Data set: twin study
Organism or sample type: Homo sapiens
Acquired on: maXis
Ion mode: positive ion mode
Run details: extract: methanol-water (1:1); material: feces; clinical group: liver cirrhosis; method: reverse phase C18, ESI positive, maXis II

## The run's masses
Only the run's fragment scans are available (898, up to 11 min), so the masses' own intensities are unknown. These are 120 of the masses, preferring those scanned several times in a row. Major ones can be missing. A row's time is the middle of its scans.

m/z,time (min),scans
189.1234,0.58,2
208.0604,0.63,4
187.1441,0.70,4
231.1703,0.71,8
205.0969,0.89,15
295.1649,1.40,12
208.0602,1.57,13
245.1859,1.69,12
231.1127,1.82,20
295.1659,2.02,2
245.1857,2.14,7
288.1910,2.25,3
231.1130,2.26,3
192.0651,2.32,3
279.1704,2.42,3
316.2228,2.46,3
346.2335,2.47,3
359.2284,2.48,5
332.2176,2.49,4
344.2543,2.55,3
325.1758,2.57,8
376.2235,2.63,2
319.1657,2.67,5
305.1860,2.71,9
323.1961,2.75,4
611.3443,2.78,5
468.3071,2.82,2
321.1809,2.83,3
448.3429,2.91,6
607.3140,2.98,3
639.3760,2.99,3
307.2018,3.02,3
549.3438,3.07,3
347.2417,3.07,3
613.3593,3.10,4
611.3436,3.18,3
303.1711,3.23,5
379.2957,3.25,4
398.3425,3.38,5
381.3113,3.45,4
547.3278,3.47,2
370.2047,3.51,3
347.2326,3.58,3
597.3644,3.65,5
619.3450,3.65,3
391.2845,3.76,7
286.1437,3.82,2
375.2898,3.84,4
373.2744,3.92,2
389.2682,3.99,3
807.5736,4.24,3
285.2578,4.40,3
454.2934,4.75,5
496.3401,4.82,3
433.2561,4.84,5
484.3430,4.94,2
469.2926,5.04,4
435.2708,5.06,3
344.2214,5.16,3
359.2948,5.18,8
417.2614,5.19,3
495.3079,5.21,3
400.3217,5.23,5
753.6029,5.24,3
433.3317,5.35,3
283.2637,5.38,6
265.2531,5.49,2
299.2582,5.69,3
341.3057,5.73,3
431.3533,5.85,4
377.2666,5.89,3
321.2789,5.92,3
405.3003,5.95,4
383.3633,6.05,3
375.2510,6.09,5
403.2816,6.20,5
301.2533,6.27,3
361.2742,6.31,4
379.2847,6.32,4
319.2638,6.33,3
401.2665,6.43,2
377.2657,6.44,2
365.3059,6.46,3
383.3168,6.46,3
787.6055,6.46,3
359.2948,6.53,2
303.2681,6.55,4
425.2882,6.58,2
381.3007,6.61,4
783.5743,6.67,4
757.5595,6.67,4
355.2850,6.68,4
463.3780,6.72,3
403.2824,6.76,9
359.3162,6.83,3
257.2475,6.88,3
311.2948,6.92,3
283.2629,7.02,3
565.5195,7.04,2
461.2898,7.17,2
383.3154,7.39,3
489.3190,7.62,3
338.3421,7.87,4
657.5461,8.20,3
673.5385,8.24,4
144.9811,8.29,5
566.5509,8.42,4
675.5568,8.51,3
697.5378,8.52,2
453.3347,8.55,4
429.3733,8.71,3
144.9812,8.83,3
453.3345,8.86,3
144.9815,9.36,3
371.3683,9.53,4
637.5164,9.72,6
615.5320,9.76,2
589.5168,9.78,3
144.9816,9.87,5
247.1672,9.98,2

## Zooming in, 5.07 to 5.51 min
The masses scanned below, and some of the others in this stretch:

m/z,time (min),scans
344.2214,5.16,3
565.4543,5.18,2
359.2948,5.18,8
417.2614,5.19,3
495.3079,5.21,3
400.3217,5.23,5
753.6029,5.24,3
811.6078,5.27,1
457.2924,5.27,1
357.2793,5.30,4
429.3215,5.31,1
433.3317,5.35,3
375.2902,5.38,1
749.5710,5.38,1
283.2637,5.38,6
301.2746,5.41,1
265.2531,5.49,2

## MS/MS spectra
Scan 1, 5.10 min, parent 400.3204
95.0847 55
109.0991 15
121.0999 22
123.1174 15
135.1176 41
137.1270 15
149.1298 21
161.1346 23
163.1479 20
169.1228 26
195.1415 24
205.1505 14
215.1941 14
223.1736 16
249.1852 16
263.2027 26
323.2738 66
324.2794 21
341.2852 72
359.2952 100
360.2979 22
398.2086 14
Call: Ion formula probably C26H42NO2+. A better scan would help confirm this.

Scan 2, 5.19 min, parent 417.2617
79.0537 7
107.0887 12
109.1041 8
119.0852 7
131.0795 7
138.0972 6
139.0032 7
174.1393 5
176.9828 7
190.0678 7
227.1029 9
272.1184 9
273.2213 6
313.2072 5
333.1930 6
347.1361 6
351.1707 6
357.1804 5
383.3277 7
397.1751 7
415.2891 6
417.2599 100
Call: Ion formula probably C23H38NaO5+. This ion alone may not settle the call.

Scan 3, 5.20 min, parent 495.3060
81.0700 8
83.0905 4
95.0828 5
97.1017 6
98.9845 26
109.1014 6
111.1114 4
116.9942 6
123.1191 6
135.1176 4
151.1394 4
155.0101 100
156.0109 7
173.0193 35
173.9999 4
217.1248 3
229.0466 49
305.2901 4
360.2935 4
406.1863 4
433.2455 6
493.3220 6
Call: Ion C24H48O8P+, likely [M+H]+ of C24H47O8P; structure open. (p = 0.93).
Peak assignments: m/z 81.0700 C6H9+; m/z 97.1017 C7H13+; m/z 98.9845 H4O4P+; m/z 109.1014 C8H13+; m/z 155.0101 C3H8O5P+; m/z 229.0466 C6H14O7P+

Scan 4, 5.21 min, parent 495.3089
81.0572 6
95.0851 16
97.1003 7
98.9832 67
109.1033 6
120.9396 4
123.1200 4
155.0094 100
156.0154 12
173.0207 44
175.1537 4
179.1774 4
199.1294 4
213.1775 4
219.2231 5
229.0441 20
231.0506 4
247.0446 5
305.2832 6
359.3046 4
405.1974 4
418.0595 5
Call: Ion C24H48O8P+, likely [M+H]+ of C24H47O8P; structure open. (p = 0.94).
Peak assignments: m/z 95.0851 C7H11+; m/z 97.1003 C7H13+; m/z 98.9832 H4O4P+; m/z 155.0094 C3H8O5P+; m/z 173.0207 C3H10O6P+; m/z 305.2832 C21H37O+

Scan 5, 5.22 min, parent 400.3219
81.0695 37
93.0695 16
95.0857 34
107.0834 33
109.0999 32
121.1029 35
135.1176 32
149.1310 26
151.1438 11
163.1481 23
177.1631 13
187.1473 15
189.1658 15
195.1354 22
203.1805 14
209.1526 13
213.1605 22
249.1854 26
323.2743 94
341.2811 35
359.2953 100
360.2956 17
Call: Ion formula C26H42NO2+; adduct and structure open. A better scan would help confirm this. (p = 0.92).
Peak assignments: m/z 81.0695 C6H9+; m/z 93.0695 C7H9+; m/z 95.0857 C7H11+; m/z 109.0999 C8H13+; m/z 163.1481 C12H19+; m/z 177.1631 C13H21+; m/z 187.1473 C14H19+; m/z 209.1526 C13H21O2+; m/z 249.1854 C16H25O2+; m/z 323.2743 C24H35+; m/z 341.2811 C24H37O+; m/z 359.2953 C24H39O2+

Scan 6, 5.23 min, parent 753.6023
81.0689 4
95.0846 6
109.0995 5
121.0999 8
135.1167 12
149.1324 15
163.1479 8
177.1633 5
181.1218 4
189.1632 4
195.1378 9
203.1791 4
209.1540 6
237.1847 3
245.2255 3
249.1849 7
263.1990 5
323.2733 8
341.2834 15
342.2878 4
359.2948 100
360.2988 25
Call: Ion formula C48H81O6+; adduct and structure open. (p = 1.00).
Peak assignments: m/z 95.0846 C7H11+; m/z 121.0999 C9H13+; m/z 135.1167 C10H15+; m/z 149.1324 C11H17+; m/z 163.1479 C12H19+; m/z 177.1633 C13H21+; m/z 195.1378 C12H19O2+; m/z 209.1540 C13H21O2+; m/z 249.1849 C16H25O2+; m/z 263.1990 C17H27O2+; m/z 323.2733 C24H35+; m/z 341.2834 C24H37O+; m/z 359.2948 C24H39O2+

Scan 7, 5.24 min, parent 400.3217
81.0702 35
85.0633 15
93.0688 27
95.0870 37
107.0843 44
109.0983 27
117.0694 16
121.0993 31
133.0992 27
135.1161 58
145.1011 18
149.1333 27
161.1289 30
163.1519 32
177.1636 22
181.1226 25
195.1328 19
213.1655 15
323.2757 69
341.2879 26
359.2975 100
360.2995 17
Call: Ion formula C26H42NO2+; adduct and structure open. A better scan would help confirm this.

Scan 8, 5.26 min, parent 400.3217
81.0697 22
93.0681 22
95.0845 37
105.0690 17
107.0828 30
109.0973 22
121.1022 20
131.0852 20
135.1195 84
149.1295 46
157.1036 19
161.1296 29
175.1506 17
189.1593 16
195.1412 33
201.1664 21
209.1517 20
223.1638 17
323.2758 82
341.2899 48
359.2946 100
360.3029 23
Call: Ion formula C26H42NO2+; adduct and structure open. A better scan would help confirm this. Some main peaks are unassigned, so the spectrum may be mixed.

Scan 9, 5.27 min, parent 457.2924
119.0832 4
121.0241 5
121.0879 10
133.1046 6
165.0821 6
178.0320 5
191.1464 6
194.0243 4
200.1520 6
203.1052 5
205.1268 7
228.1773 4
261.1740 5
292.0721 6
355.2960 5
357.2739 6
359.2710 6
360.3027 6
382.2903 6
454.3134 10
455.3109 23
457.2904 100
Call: Unassigned.

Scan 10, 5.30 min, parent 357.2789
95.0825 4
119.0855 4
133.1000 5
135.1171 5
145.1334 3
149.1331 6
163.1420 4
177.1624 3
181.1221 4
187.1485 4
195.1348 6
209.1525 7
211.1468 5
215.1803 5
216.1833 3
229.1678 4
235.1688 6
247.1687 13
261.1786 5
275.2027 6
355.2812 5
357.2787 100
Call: Ion formula C24H37O2+; adduct and structure open.

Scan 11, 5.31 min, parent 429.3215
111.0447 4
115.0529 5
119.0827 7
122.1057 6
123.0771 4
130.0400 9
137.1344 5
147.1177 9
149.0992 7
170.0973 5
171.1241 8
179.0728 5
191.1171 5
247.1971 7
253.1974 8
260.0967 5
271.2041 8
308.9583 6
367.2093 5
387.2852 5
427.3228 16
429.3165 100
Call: By mass alone: 111.0447 C6H7O2+.

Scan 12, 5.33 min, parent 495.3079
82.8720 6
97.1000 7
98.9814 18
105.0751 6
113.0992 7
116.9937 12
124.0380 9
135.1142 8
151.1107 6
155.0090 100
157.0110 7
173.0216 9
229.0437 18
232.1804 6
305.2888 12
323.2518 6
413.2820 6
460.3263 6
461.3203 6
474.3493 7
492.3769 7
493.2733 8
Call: Ion formula probably C24H48O8P+. (p = 0.84). Likely class: Glycerophospholipids.
Peak assignments: m/z 97.1000 C7H13+; m/z 151.1107 C10H15O+; m/z 155.0090 C3H8O5P+; m/z 413.2820 C23H42O4P+

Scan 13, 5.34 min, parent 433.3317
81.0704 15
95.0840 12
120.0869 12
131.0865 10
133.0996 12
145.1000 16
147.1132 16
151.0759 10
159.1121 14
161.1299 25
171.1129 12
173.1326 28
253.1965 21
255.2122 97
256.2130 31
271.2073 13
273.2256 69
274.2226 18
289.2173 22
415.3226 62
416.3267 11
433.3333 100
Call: By mass alone: 173.1326 C13H17+, 151.0759 C9H11O2+, 145.1000 C11H13+, 81.0704 C6H9+.

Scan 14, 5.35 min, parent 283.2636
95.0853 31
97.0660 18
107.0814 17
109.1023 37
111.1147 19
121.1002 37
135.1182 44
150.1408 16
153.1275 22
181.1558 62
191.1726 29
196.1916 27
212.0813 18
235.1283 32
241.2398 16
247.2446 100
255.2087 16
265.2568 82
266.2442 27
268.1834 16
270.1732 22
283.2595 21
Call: Ion formula C18H35O2+; adduct and structure open.

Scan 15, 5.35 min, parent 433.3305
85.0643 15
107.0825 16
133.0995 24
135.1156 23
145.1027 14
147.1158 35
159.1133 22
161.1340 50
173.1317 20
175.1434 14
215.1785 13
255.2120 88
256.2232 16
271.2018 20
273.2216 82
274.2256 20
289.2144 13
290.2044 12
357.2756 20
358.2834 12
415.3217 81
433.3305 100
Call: Ion C27H45O4+, likely [M+H]+ of C27H44O4; structure open. A better scan would help confirm this. (p = 0.82).
Ranked candidates for C27H44O4 [M+H]+: CC1COC(C2(O)OC3CC4C5CCC6CC(O)CCC6(C)C5CCC4(C)C3C2C)C1, p=0.18; Barbourgenin, CC1C2C(CC3C4CCC5CC(O)CCC5(C)C4CCC32C)OC12CCC(CO)CO2, p=0.08; CC1COC2(OC3CC4C5CCC6CC(O)CCC6(C)C5CCC4(C)C3C2C)C(O)C1, p=0.06; CC1C2C(CC3C4CCC5CC(O)CCC5(C)C4CCC32C)OC12CCC(C)(O)CO2, p=0.03; none of these, p=0.65
Peak assignments: m/z 85.0643 C5H9O+; m/z 135.1156 C10H15+; m/z 147.1158 C11H15+; m/z 173.1317 C13H17+; m/z 215.1785 C16H23+; m/z 273.2216 C19H29O+; m/z 289.2144 C19H29O2+; m/z 357.2756 C24H37O2+; m/z 358.2834 C24H38O2+•; m/z 415.3217 C27H43O3+; m/z 433.3305 C27H45O4+ (precursor)

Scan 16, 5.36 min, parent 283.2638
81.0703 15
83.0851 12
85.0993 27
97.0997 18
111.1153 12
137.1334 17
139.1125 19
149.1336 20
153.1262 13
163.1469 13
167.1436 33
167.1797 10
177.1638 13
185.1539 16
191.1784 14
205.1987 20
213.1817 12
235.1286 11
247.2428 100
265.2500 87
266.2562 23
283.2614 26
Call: Ion formula C18H35O2+; adduct and structure open. A better scan would help confirm this.

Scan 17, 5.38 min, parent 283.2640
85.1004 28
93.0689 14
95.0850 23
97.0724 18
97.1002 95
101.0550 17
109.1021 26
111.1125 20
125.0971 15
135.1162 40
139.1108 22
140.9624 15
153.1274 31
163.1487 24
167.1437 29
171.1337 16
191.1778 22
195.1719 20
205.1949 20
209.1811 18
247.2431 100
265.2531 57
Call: Ion formula C18H35O2+; adduct and structure open.

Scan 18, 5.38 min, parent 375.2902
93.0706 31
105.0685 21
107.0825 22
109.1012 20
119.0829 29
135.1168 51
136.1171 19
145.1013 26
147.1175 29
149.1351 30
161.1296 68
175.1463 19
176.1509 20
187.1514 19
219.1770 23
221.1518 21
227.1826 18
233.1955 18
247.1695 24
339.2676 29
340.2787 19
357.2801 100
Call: Ion formula C24H39O3+; adduct and structure open.

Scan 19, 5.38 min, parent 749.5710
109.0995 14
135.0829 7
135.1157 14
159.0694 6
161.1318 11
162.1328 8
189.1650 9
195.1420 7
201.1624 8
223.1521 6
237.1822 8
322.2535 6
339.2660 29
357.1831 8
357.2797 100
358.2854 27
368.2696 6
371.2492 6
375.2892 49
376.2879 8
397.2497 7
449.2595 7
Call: Ion formula probably C48H77O6+. (p = 0.83).
Peak assignments: m/z 135.1157 C10H15+; m/z 161.1318 C12H17+; m/z 201.1624 C15H21+; m/z 223.1521 C10H23O5+; m/z 339.2660 C24H35O+; m/z 357.1831 C25H25O2+; m/z 357.2797 C24H37O2+; m/z 375.2892 C24H39O3+; m/z 397.2497 C29H33O+

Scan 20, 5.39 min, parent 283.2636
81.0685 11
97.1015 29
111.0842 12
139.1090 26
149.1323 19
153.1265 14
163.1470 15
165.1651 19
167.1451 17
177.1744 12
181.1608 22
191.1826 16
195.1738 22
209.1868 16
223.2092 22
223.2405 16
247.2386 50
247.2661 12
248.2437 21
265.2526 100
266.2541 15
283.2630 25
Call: Ion formula C18H35O2+; adduct and structure open. A better scan would help confirm this.

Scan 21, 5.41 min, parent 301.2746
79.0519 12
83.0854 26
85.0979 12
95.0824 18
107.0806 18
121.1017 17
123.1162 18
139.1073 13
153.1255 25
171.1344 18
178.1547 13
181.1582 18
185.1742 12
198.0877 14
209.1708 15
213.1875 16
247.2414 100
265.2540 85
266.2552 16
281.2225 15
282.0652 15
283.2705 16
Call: Ion formula C18H37O3+; adduct and structure open. Some main peaks are unassigned, so the spectrum may be mixed.

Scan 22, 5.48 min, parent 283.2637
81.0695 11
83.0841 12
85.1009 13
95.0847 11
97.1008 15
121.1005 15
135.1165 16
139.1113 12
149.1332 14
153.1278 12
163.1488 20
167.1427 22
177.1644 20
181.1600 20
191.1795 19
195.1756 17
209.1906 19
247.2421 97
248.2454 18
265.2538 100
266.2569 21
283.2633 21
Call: Ion formula C18H35O2+; adduct and structure open. A better scan would help confirm this.

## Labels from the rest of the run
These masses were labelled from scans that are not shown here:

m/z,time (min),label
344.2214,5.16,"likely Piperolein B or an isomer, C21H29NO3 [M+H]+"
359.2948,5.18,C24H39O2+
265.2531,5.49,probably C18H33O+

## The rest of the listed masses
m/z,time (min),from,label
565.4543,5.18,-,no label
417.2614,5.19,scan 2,tentatively C23H38NaO5+
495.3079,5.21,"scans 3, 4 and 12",probably C24H47O8P [M+H]+
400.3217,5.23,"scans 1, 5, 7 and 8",tentatively C26H42NO2+
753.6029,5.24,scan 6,C48H81O6+
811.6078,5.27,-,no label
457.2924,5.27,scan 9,no label
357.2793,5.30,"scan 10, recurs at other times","probably C24H37O2+ (perhaps background, or a peak's tail)"
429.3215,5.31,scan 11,no label
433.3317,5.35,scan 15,probably C27H44O4 [M+H]+
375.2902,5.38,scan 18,probably C24H39O3+
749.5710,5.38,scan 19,tentatively C48H77O6+
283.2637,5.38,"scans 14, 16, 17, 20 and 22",probably C18H35O2+
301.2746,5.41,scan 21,probably C18H37O3+ (the spectrum may be mixed)